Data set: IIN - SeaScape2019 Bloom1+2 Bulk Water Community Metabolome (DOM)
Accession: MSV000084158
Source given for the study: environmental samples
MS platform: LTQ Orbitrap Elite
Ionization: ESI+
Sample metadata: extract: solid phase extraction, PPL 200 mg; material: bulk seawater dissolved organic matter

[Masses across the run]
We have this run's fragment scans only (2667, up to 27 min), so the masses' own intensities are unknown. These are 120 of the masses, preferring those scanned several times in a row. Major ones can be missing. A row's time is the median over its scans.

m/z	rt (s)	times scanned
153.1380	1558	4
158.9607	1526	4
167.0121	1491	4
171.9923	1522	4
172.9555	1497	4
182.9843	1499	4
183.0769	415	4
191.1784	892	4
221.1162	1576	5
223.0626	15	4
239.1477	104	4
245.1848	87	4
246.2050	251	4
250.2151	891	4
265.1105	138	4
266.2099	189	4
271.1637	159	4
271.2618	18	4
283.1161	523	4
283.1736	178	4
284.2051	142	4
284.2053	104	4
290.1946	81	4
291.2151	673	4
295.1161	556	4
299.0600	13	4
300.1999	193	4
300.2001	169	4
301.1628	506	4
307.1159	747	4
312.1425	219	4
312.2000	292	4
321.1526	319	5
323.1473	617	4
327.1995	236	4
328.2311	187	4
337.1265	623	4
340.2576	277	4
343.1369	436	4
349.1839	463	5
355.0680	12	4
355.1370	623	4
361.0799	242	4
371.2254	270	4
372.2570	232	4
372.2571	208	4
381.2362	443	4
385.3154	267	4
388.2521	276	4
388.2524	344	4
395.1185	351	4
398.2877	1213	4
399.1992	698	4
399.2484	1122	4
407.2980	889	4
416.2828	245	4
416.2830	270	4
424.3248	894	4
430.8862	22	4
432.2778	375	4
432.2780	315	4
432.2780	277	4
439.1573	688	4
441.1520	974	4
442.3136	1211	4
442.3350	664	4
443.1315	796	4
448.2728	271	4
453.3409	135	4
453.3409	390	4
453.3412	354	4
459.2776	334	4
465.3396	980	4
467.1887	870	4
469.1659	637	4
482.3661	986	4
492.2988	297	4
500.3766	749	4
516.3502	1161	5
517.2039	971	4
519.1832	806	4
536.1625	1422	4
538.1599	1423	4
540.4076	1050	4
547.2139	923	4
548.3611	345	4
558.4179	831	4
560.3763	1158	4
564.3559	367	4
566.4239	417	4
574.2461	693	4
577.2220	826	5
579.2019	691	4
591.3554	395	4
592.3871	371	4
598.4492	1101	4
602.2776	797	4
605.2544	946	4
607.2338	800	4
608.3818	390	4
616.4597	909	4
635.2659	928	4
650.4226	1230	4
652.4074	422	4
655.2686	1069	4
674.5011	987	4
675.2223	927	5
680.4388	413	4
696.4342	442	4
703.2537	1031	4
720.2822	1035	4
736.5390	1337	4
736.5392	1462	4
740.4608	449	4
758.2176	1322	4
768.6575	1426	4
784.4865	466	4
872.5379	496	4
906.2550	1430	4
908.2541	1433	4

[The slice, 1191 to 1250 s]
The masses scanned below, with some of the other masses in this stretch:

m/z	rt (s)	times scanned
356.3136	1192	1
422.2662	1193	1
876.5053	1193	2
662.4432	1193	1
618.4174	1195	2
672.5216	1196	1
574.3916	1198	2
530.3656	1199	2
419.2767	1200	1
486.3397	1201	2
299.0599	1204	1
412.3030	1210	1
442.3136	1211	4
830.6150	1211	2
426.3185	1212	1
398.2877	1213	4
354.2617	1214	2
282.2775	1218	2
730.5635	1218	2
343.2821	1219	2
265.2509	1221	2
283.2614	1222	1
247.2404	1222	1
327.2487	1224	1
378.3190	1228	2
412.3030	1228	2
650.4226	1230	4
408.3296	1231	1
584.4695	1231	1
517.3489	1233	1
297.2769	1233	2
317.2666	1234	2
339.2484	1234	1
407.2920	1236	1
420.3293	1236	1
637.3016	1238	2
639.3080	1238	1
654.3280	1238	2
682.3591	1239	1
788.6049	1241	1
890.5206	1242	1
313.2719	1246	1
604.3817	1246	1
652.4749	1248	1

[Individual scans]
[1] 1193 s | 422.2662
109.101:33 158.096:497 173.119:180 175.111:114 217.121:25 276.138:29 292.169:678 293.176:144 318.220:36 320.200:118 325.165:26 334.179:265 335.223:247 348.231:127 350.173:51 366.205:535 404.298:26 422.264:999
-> Precursor loses C4H8 to 366.205. Candidate ion formulas, none certain: C27H36NO3+ 0.81. The first would be C27H35NO3 as [M+H]+. Under C27H36NO3+: fragments: 366.205 C23H28NO3+, 350.173 C22H24NO3+, 348.231 C24H30NO+, 334.179 C22H24NO2+, 320.200 C22H26NO+, 318.220 C23H28N+, 292.169 C20H22NO+, 276.138 C19H18NO+, 175.111 C12H15O+, 158.096 C11H12N+, 109.101 C8H13+.

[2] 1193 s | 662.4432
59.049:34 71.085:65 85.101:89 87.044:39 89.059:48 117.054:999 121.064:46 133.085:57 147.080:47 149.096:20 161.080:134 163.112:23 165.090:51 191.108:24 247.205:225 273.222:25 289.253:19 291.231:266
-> [M+NH4]+ of C34H60O11; a weak lead is CCCCCCCCCc1ccc(OCCOCCOCCOCCOCCOCCOCCOCCOCC(=O)OC)cc1 or something close to it. Estimated probability 0.53.
Structure candidates for C34H60O11 [M+NH4]+, most likely first: CCCCCCCCCc1ccc(OCCOCCOCCOCCOCCOCCOCCOCCOCC(=O)OC)cc1 (0.40); CCCCCCCCCc1ccc(OCCOCCOCCOCCOCCOCCOCCOCCOCCC(=O)O)cc1 (0.05); CCC(C)(C)CC(C)(C)c1ccc(OCCOCCOCCOCCOCCOCCOCCOCCOCC(=O)OC)cc1 (in silico) (0.03); not listed (0.52)
Annotated peaks: 291.231 = C19H31O2+; 247.205 = C17H27O+; 165.090 = C10H13O2+; 161.080 = C7H13O4+; 147.080 = C10H11O+; 133.085 = C6H13O3+; 121.064 = C8H9O+; 117.054 = C5H9O3+; 89.059 = C4H9O2+; 85.101 = C6H13+; 71.085 = C5H11+

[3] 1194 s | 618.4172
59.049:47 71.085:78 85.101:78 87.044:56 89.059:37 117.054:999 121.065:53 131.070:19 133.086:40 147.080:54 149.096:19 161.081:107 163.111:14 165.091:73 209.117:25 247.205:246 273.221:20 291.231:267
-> [M+NH4]+ of C32H56O10; a weak lead is CCCCCCCCCc1ccc(OCCOCCOCCOCCOCCOCCOCCOCC(=O)OC)cc1 or something close to it. Estimated probability 0.53.
Structure candidates for C32H56O10 [M+NH4]+, most likely first: CCCCCCCCCc1ccc(OCCOCCOCCOCCOCCOCCOCCOCC(=O)OC)cc1 (0.35); CCCCCCCCCc1ccc(OCCOCCOCCOCCOCCOCCOCCOCCC(=O)O)cc1 (0.07); not listed (0.58)
Annotated peaks: 291.231 = C19H31O2+; 247.205 = C17H27O+; 165.091 = C10H13O2+; 161.081 = C7H13O4+; 147.080 = C10H11O+; 133.086 = C6H13O3+; 121.065 = C8H9O+; 117.054 = C5H9O3+; 87.044 = C4H7O2+; 85.101 = C6H13+; 71.085 = C5H11+; 59.049 = C3H7O+

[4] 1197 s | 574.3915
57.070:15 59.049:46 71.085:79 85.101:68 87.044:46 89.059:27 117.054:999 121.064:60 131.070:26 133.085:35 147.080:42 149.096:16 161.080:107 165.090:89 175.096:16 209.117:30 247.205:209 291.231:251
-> [M+NH4]+ of C30H52O9; a weak lead is CCCCCCCCCc1ccc(OCCOCCOCCOCCOCCOCCOCC(=O)OC)cc1 or something close to it. Estimated probability 0.53.
Structure candidates for C30H52O9 [M+NH4]+, most likely first: CCCCCCCCCc1ccc(OCCOCCOCCOCCOCCOCCOCC(=O)OC)cc1 (0.41); CCCCCCCCCc1ccc(OCCOCCOCCOCCOCCOCCOCCC(=O)O)cc1 (0.19); not listed (0.40)
Annotated peaks: 291.231 = C19H31O2+; 247.205 = C17H27O+; 165.090 = C10H13O2+; 161.080 = C7H13O4+; 147.080 = C10H11O+; 121.064 = C8H9O+; 117.054 = C5H9O3+; 87.044 = C4H7O2+; 85.101 = C6H13+; 71.085 = C5H11+; 59.049 = C3H7O+

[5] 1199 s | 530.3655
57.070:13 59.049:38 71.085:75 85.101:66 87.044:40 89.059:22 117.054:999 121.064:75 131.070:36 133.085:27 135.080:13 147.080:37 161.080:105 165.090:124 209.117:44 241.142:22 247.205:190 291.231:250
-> [M+NH4]+ of C28H48O8; a weak lead is CCCCCCCCCc1ccc(OCCOCCOCCOCCOCCOCC(=O)OC)cc1 or something close to it. Estimated probability 0.52.
Structure candidates for C28H48O8 [M+NH4]+, most likely first: CCCCCCCCCc1ccc(OCCOCCOCCOCCOCCOCC(=O)OC)cc1 (0.27); CCCCCCC(C)(C)c1ccc(OCCOCCOCCOCCOCCOCC(=O)OC)cc1 (in silico) (0.09); not listed (0.64)
Annotated peaks: 291.231 = C19H31O2+; 247.205 = C17H27O+; 209.117 = C12H17O3+; 165.090 = C10H13O2+; 161.080 = C7H13O4+; 121.064 = C8H9O+; 117.054 = C5H9O3+; 85.101 = C6H13+; 71.085 = C5H11+

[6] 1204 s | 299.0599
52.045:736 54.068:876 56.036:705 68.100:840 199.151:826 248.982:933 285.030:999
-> Ion formula probably C12H16N2O3PS+.

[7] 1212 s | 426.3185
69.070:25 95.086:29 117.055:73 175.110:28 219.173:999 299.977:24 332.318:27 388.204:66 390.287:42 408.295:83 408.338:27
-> Ion formula probably C24H44NO5+. Estimated probability 0.57.
Annotated peaks: 219.173 = C15H23O+; 117.055 = C5H9O3+

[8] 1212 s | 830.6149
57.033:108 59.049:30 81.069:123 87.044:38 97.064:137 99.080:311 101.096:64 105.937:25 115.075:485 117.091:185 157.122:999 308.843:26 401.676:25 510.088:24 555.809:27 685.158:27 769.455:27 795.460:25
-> Ion formula probably C42H88NO14+. Estimated probability 0.63.
Structure candidates for C42H84O14 [M+NH4]+, most likely first: C=CCOCC(C)OCC(C)OCC(C)OCC(C)OCC(C)OCC(C)OCC(C)OCC(C)OCC(C)OCC(C)OCC(C)OCC(C)OCC(C)O (in silico) (0.15); not listed (0.85)
Annotated peaks: 157.122 = C9H17O2+; 117.091 = C6H13O2+; 115.075 = C6H11O2+; 101.096 = C6H13O+; 99.080 = C6H11O+; 97.064 = C6H9O+; 81.069 = C6H9+; 57.033 = C3H5O+

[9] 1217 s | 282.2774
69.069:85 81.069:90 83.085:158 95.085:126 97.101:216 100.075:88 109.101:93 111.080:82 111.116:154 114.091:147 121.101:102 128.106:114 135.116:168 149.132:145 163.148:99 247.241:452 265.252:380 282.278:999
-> A weak lead: FA 18:1 amide, C18H35NO, [M+H]+. Estimated probability 0.52.
Annotated peaks: 282.278 = C18H36NO+ precursor; 265.252 = C18H33O+; 247.241 = C18H31+; 149.132 = C11H17+; 135.116 = C10H15+; 128.106 = C7H14NO+; 121.101 = C9H13+; 114.091 = C6H12NO+; 111.116 = C8H15+; 111.080 = C7H11O+; 109.101 = C8H13+; 100.075 = C5H10NO+; 97.101 = C7H13+; 95.085 = C7H11+; 83.085 = C6H11+; 81.069 = C6H9+; 69.069 = C5H9+

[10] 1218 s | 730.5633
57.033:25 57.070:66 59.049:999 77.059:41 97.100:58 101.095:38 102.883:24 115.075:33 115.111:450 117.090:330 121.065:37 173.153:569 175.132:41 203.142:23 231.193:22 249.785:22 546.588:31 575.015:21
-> Ion C37H80NO12+, likely [M+NH4]+ of C37H76O12; structure open. Estimated probability 0.86.
Structure candidates for C37H76O12 [M+NH4]+, most likely first: CCCCOCC(C)OCC(C)OCC(C)OCC(C)OCC(C)OCC(C)OCC(C)OCC(C)OCC(C)OCC(C)OCC(C)O (0.35); CCCCOC(C)COC(C)COC(C)COC(C)COC(C)COC(C)COC(C)COC(C)COC(C)COC(C)COC(C)CO (0.20); CCCCOCCCOCCCOCCCOCCCOCCCOCCCOCCCOCCCOCCCOCCCOCCCO (0.03); not listed (0.42)
Annotated peaks: 175.132 = C9H19O3+; 173.153 = C10H21O2+; 117.090 = C6H13O2+; 115.111 = C7H15O+; 97.100 = C7H13+; 77.059 = C3H9O2+; 59.049 = C3H7O+; 57.070 = C4H9+

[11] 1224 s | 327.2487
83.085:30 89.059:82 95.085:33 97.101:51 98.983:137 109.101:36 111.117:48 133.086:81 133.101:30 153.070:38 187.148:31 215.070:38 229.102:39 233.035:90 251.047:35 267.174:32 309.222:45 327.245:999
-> Fragments with one fitting formula: 111.117 C8H15+, 109.101 C8H13+, 97.101 C7H13+, 95.085 C7H11+, 89.059 C4H9O2+, 83.085 C6H11+.

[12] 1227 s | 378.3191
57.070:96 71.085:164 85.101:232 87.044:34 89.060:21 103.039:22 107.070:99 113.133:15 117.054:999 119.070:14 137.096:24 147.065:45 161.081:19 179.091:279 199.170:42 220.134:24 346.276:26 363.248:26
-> [M+NH4]+ of C20H40O5; a weak lead is methyl 2-[2-(2-tridecoxyethoxy)ethoxy]acetate, CCCCCCCCCCCCCOCCOCCOCC(=O)OC or something close to it. Estimated probability 0.52.
Annotated peaks: 179.091 = C7H15O5+; 147.065 = C6H11O4+; 117.054 = C5H9O3+; 107.070 = C4H11O3+; 85.101 = C6H13+; 71.085 = C5H11+; 57.070 = C4H9+

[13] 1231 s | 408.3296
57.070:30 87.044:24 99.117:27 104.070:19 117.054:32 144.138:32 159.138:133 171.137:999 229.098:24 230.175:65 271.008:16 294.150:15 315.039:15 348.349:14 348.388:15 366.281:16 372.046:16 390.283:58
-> Ion formula probably C21H46NO6+. Estimated probability 0.74.
Structure candidates for C21H42O6 [M+NH4]+, most likely first: 2-[2-[2-(2-pentoxyethoxy)ethoxy]ethoxy]ethyl octanoate, CCCCCCCC(=O)OCCOCCOCCOCCOCCCCC (0.04); CCCCC(CC)C(=O)OCCOCCOCCOCCOCC(C)CC (0.04); CCCCCCCC(=O)OCCOCCOCCOCCOCC(C)CC (0.03); not listed (0.89)
Annotated peaks: 171.137 = C10H19O2+; 159.138 = C9H19O2+

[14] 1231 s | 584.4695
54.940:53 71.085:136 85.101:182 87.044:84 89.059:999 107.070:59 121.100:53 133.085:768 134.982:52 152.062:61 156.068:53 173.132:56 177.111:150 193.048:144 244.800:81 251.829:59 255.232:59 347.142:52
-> [M+NH4]+ of C30H62O9; a weak lead is CCCCCCCCCCCCCCOCCOCCOCCOCCOCCOCCOCCOCCO or something close to it. Estimated probability 0.55. Class: Organooxygen compounds.
Annotated peaks: 177.111 = C8H17O4+; 173.132 = C13H17+; 133.085 = C6H13O3+; 121.100 = C9H13+; 107.070 = C4H11O3+; 89.059 = C4H9O2+; 87.044 = C4H7O2+; 85.101 = C6H13+; 71.085 = C5H11+

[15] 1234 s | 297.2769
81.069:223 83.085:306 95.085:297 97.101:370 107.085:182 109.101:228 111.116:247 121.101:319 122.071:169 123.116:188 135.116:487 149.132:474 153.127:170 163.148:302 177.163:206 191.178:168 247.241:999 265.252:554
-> Ion C19H37O2+, likely [M+H]+ of C19H36O2; structure open. Estimated probability 0.84.
Annotated peaks: 265.252 = C18H33O+; 247.241 = C18H31+; 163.148 = C12H19+; 153.127 = C10H17O+; 149.132 = C11H17+; 135.116 = C10H15+; 123.116 = C9H15+; 121.101 = C9H13+; 111.116 = C8H15+; 109.101 = C8H13+; 107.085 = C8H11+; 97.101 = C7H13+; 95.085 = C7H11+; 83.085 = C6H11+; 81.069 = C6H9+

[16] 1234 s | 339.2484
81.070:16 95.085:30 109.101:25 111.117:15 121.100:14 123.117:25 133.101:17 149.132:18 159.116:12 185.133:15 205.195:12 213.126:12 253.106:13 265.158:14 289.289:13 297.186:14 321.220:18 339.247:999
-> Fragments with one fitting formula: 133.101 C10H13+, 123.117 C9H15+, 121.100 C9H13+, 111.117 C8H15+, 109.101 C8H13+, 95.085 C7H11+, 81.070 C6H9+.

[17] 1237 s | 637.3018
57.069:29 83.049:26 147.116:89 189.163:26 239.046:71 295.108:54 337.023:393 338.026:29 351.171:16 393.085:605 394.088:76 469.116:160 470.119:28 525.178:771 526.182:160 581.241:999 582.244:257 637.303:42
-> Ion formula probably C33H51O8P2+. Estimated probability 0.58.
Structure candidates for C33H50O8P2 [M+H]+, most likely first: CC(C)(C)c1ccc(OP2(=O)OCC3(CO2)COP(=O)(Oc2ccc(C(C)(C)C)cc2C(C)(C)C)OC3)c(C(C)(C)C)c1 (0.47); not listed (0.53)
Annotated peaks: 637.303 = C33H51O8P2+ precursor; 581.241 = C29H43O8P2+; 525.178 = C25H35O8P2+; 469.116 = C21H27O8P2+; 393.085 = C15H23O8P2+; 337.023 = C11H15O8P2+; 295.108 = C15H20O4P+; 239.046 = C11H12O4P+; 147.116 = C11H15+

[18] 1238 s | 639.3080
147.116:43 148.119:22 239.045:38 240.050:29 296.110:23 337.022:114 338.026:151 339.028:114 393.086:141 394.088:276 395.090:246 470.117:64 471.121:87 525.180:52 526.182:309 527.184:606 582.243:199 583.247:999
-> Ion formula probably C33H51O8P2+. The selected precursor is its M+2 isotope peak.

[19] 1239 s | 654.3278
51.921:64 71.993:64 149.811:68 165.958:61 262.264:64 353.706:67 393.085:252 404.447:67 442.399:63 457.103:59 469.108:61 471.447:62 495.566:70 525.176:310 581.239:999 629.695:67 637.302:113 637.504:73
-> Ion formula probably C33H54NO8P2+. Estimated probability 0.58.
Structure candidates for C33H50O8P2 [M+NH4]+, most likely first: CC(C)(C)c1ccc(OP2(=O)OCC3(CO2)COP(=O)(Oc2ccc(C(C)(C)C)cc2C(C)(C)C)OC3)c(C(C)(C)C)c1 (0.33); not listed (0.67)
Annotated peaks: 637.302 = C33H51O8P2+; 581.239 = C29H43O8P2+; 393.085 = C15H23O8P2+

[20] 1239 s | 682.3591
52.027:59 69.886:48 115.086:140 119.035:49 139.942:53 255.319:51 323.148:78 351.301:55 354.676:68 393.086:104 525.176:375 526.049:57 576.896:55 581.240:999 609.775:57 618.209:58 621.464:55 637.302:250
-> Precursor loses C2H7N to 637.302. Fragments with one fitting formula: 115.086 C5H11N2O+.

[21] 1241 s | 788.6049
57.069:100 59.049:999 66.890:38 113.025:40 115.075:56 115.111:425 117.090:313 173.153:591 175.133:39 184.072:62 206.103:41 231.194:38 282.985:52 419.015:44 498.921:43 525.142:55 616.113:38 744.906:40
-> Ion C40H86NO13+, likely [M+NH4]+ of C40H82O13; structure open. Estimated probability 0.85.
Structure candidates for C40H82O13 [M+NH4]+, most likely first: CCCCOCC(C)OCC(C)OCC(C)OCC(C)OCC(C)OCC(C)OCC(C)OCC(C)OCC(C)OCC(C)OCC(C)OCC(C)O (0.40); CCCCOC(C)COC(C)COC(C)COC(C)COC(C)COC(C)COC(C)COC(C)COC(C)COC(C)COC(C)COC(C)CO (0.26); not listed (0.34)
Annotated peaks: 173.153 = C10H21O2+; 117.090 = C6H13O2+; 115.111 = C7H15O+; 115.075 = C6H11O2+; 59.049 = C3H7O+; 57.069 = C4H9+

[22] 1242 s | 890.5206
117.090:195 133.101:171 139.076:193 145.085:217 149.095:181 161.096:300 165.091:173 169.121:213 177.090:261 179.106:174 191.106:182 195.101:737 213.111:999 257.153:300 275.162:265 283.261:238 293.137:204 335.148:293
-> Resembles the [M+NH4]+ spectrum of pectenotoxin 2 (CC1=CC(C)CC2(C)CCC(O2)C23CCC(C)(CC(O2)C2OC(C)(CC2=O)C(O)C2CCC4(CCCC(O4)C(C)C(=O)OC4CC(C5(O)OCCC(C)C5O)OC4C=C1)O2)O3, m/z 876.5104); the precursor differs by +CH2. Formula C48H72O14, [M+NH4]+. Treat the relationship as a lead only.
Annotated peaks: 335.148 = C18H23O6+; 293.137 = C16H21O5+; 275.162 = C17H23O3+; 257.153 = C17H21O2+; 213.111 = C11H17O4+; 195.101 = C11H15O3+; 191.106 = C12H15O2+; 179.106 = C11H15O2+; 177.090 = C11H13O2+; 169.121 = C10H17O2+; 165.091 = C10H13O2+; 161.096 = C11H13O+; 149.095 = C10H13O+; 139.076 = C8H11O2+; 133.101 = C10H13+

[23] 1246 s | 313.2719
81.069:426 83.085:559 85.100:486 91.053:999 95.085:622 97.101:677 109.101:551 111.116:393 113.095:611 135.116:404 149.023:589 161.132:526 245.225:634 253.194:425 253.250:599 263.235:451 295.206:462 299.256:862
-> Ion C19H37O3+, likely [M+H]+ of C19H36O3; structure open. Estimated probability 0.85.
Annotated peaks: 263.235 = C18H31O+; 245.225 = C18H29+; 161.132 = C12H17+; 135.116 = C10H15+; 113.095 = C7H13O+; 111.116 = C8H15+; 109.101 = C8H13+; 97.101 = C7H13+; 95.085 = C7H11+; 91.053 = C7H7+; 85.100 = C6H13+; 83.085 = C6H11+; 81.069 = C6H9+

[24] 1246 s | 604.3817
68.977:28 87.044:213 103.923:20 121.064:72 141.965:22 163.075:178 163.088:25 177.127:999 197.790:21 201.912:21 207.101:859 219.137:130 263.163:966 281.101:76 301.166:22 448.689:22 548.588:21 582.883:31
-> [M+NH4]+ of C34H50O8, probably Cc1cc(CCC(=O)OCCOCCOCCOC(=O)CCc2cc(C)c(O)c(C(C)(C)C)c2)cc(C(C)(C)C)c1O. Estimated probability 0.83.
Structure candidates for C34H50O8 [M+NH4]+, most likely first: Cc1cc(CCC(=O)OCCOCCOCCOC(=O)CCc2cc(C)c(O)c(C(C)(C)C)c2)cc(C(C)(C)C)c1O (0.83); not listed (0.17)
Annotated peaks: 281.101 = C14H17O6+; 263.163 = C16H23O3+ (*CCOC(=O)CCc1cc(C)c(O)c(C(C)(C)C)c1); 219.137 = C14H19O2+ (*C(=O)CCc1cc(C)c(O)c(C(C)(C)C)c1); 207.101 = C12H15O3+; 177.127 = C12H17O+ (*Cc1cc(C)c(O)c(C(C)(C)C)c1); 163.075 = C10H11O2+; 121.064 = C8H9O+; 87.044 = C4H7O2+

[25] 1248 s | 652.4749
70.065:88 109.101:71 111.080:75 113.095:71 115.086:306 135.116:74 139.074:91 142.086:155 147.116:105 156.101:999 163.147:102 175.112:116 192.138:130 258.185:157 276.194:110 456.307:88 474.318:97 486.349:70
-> Ion formula probably C37H66NO8+. Estimated probability 0.81.
Annotated peaks: 258.185 = C17H24NO+; 192.138 = C12H18NO+; 175.112 = C12H15O+; 163.147 = C12H19+; 156.101 = C8H14NO2+; 147.116 = C11H15+; 142.086 = C7H12NO2+; 139.074 = C8H11O2+; 135.116 = C10H15+; 113.095 = C7H13O+; 111.080 = C7H11O+; 109.101 = C8H13+; 70.065 = C4H8N+

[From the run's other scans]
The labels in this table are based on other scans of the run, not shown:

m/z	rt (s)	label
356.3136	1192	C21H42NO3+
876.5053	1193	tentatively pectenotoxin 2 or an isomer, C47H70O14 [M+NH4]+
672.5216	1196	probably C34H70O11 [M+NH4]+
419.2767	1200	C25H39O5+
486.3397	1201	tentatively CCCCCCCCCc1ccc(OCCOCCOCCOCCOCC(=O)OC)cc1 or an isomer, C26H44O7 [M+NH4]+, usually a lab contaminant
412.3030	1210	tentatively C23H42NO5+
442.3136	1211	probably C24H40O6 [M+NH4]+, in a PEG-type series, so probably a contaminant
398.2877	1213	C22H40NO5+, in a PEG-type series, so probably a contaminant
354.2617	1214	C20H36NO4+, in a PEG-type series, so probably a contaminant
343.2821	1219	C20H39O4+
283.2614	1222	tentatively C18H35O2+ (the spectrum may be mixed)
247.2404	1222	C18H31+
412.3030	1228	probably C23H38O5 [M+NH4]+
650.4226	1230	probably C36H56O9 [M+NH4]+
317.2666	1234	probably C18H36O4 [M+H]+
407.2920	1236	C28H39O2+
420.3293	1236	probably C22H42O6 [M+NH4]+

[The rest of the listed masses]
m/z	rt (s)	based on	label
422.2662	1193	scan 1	unassigned
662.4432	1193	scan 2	tentatively CCCCCCCCCc1ccc(OCCOCCOCCOCCOCCOCCOCCOCCOCC(=O)OC)cc1 or an isomer, C34H60O11 [M+NH4]+, usually a lab contaminant
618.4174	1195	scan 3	tentatively CCCCCCCCCc1ccc(OCCOCCOCCOCCOCCOCCOCCOCC(=O)OC)cc1 or an isomer, C32H56O10 [M+NH4]+, usually a lab contaminant
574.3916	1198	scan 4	tentatively CCCCCCCCCc1ccc(OCCOCCOCCOCCOCCOCCOCC(=O)OC)cc1 or an isomer, C30H52O9 [M+NH4]+, usually a lab contaminant
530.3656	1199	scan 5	tentatively CCCCCCCCCc1ccc(OCCOCCOCCOCCOCCOCC(=O)OC)cc1 or an isomer, C28H48O8 [M+NH4]+, usually a lab contaminant
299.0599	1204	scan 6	tentatively C12H16N2O3PS+
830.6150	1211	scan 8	tentatively C42H88NO14+
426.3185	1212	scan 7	tentatively C24H44NO5+
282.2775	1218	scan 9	tentatively FA 18:1 amide, C18H35NO [M+H]+, usually a lab contaminant
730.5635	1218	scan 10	probably C37H76O12 [M+NH4]+
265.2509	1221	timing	probably [M+H-NH3]+ of the molecule that gives 282.2775 (tentatively FA 18:1 amide), usually a lab contaminant
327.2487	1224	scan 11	unassigned
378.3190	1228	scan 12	tentatively methyl 2-[2-(2-tridecoxyethoxy)ethoxy]acetate or an isomer, C20H40O5 [M+NH4]+, usually a lab contaminant
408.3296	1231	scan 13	tentatively C21H46NO6+
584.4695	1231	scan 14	tentatively CCCCCCCCCCCCCCOCCOCCOCCOCCOCCOCCOCCOCCO or an isomer, C30H62O9 [M+NH4]+, usually a lab contaminant
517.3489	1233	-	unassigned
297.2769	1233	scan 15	probably C19H36O2 [M+H]+
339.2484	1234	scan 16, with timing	probably [M+Na]+ of the molecule that gives 317.2666 (C18H36O4)
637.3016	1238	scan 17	tentatively C33H51O8P2+
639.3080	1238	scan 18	perhaps an isotope peak of C33H51O8P2+
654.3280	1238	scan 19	tentatively C33H54NO8P2+
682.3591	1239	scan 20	unassigned
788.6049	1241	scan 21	probably C40H82O13 [M+NH4]+
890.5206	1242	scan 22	probably C48H72O14 [M+NH4]+
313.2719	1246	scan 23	probably C19H36O3 [M+H]+
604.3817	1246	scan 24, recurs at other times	likely Cc1cc(CCC(=O)OCCOCCOCCOC(=O)CCc2cc(C)c(O)c(C(C)(C)C)c2)cc(C(C)(C)C)c1O, C34H50O8 [M+NH4]+, usually a lab contaminant (perhaps background, or a peak's tail)
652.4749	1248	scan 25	tentatively C37H66NO8+

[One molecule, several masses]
- At 1218 s, 2 masses probably come from one molecule, tentatively FA 18:1 amide (C18H35NO), usually a lab contaminant: 282.2775 [M+H]+ and 265.2509 [M+H-NH3]+.
- At 1234 s, 2 masses probably come from one molecule, C18H36O4: 317.2666 [M+H]+ and 339.2484 [M+Na]+.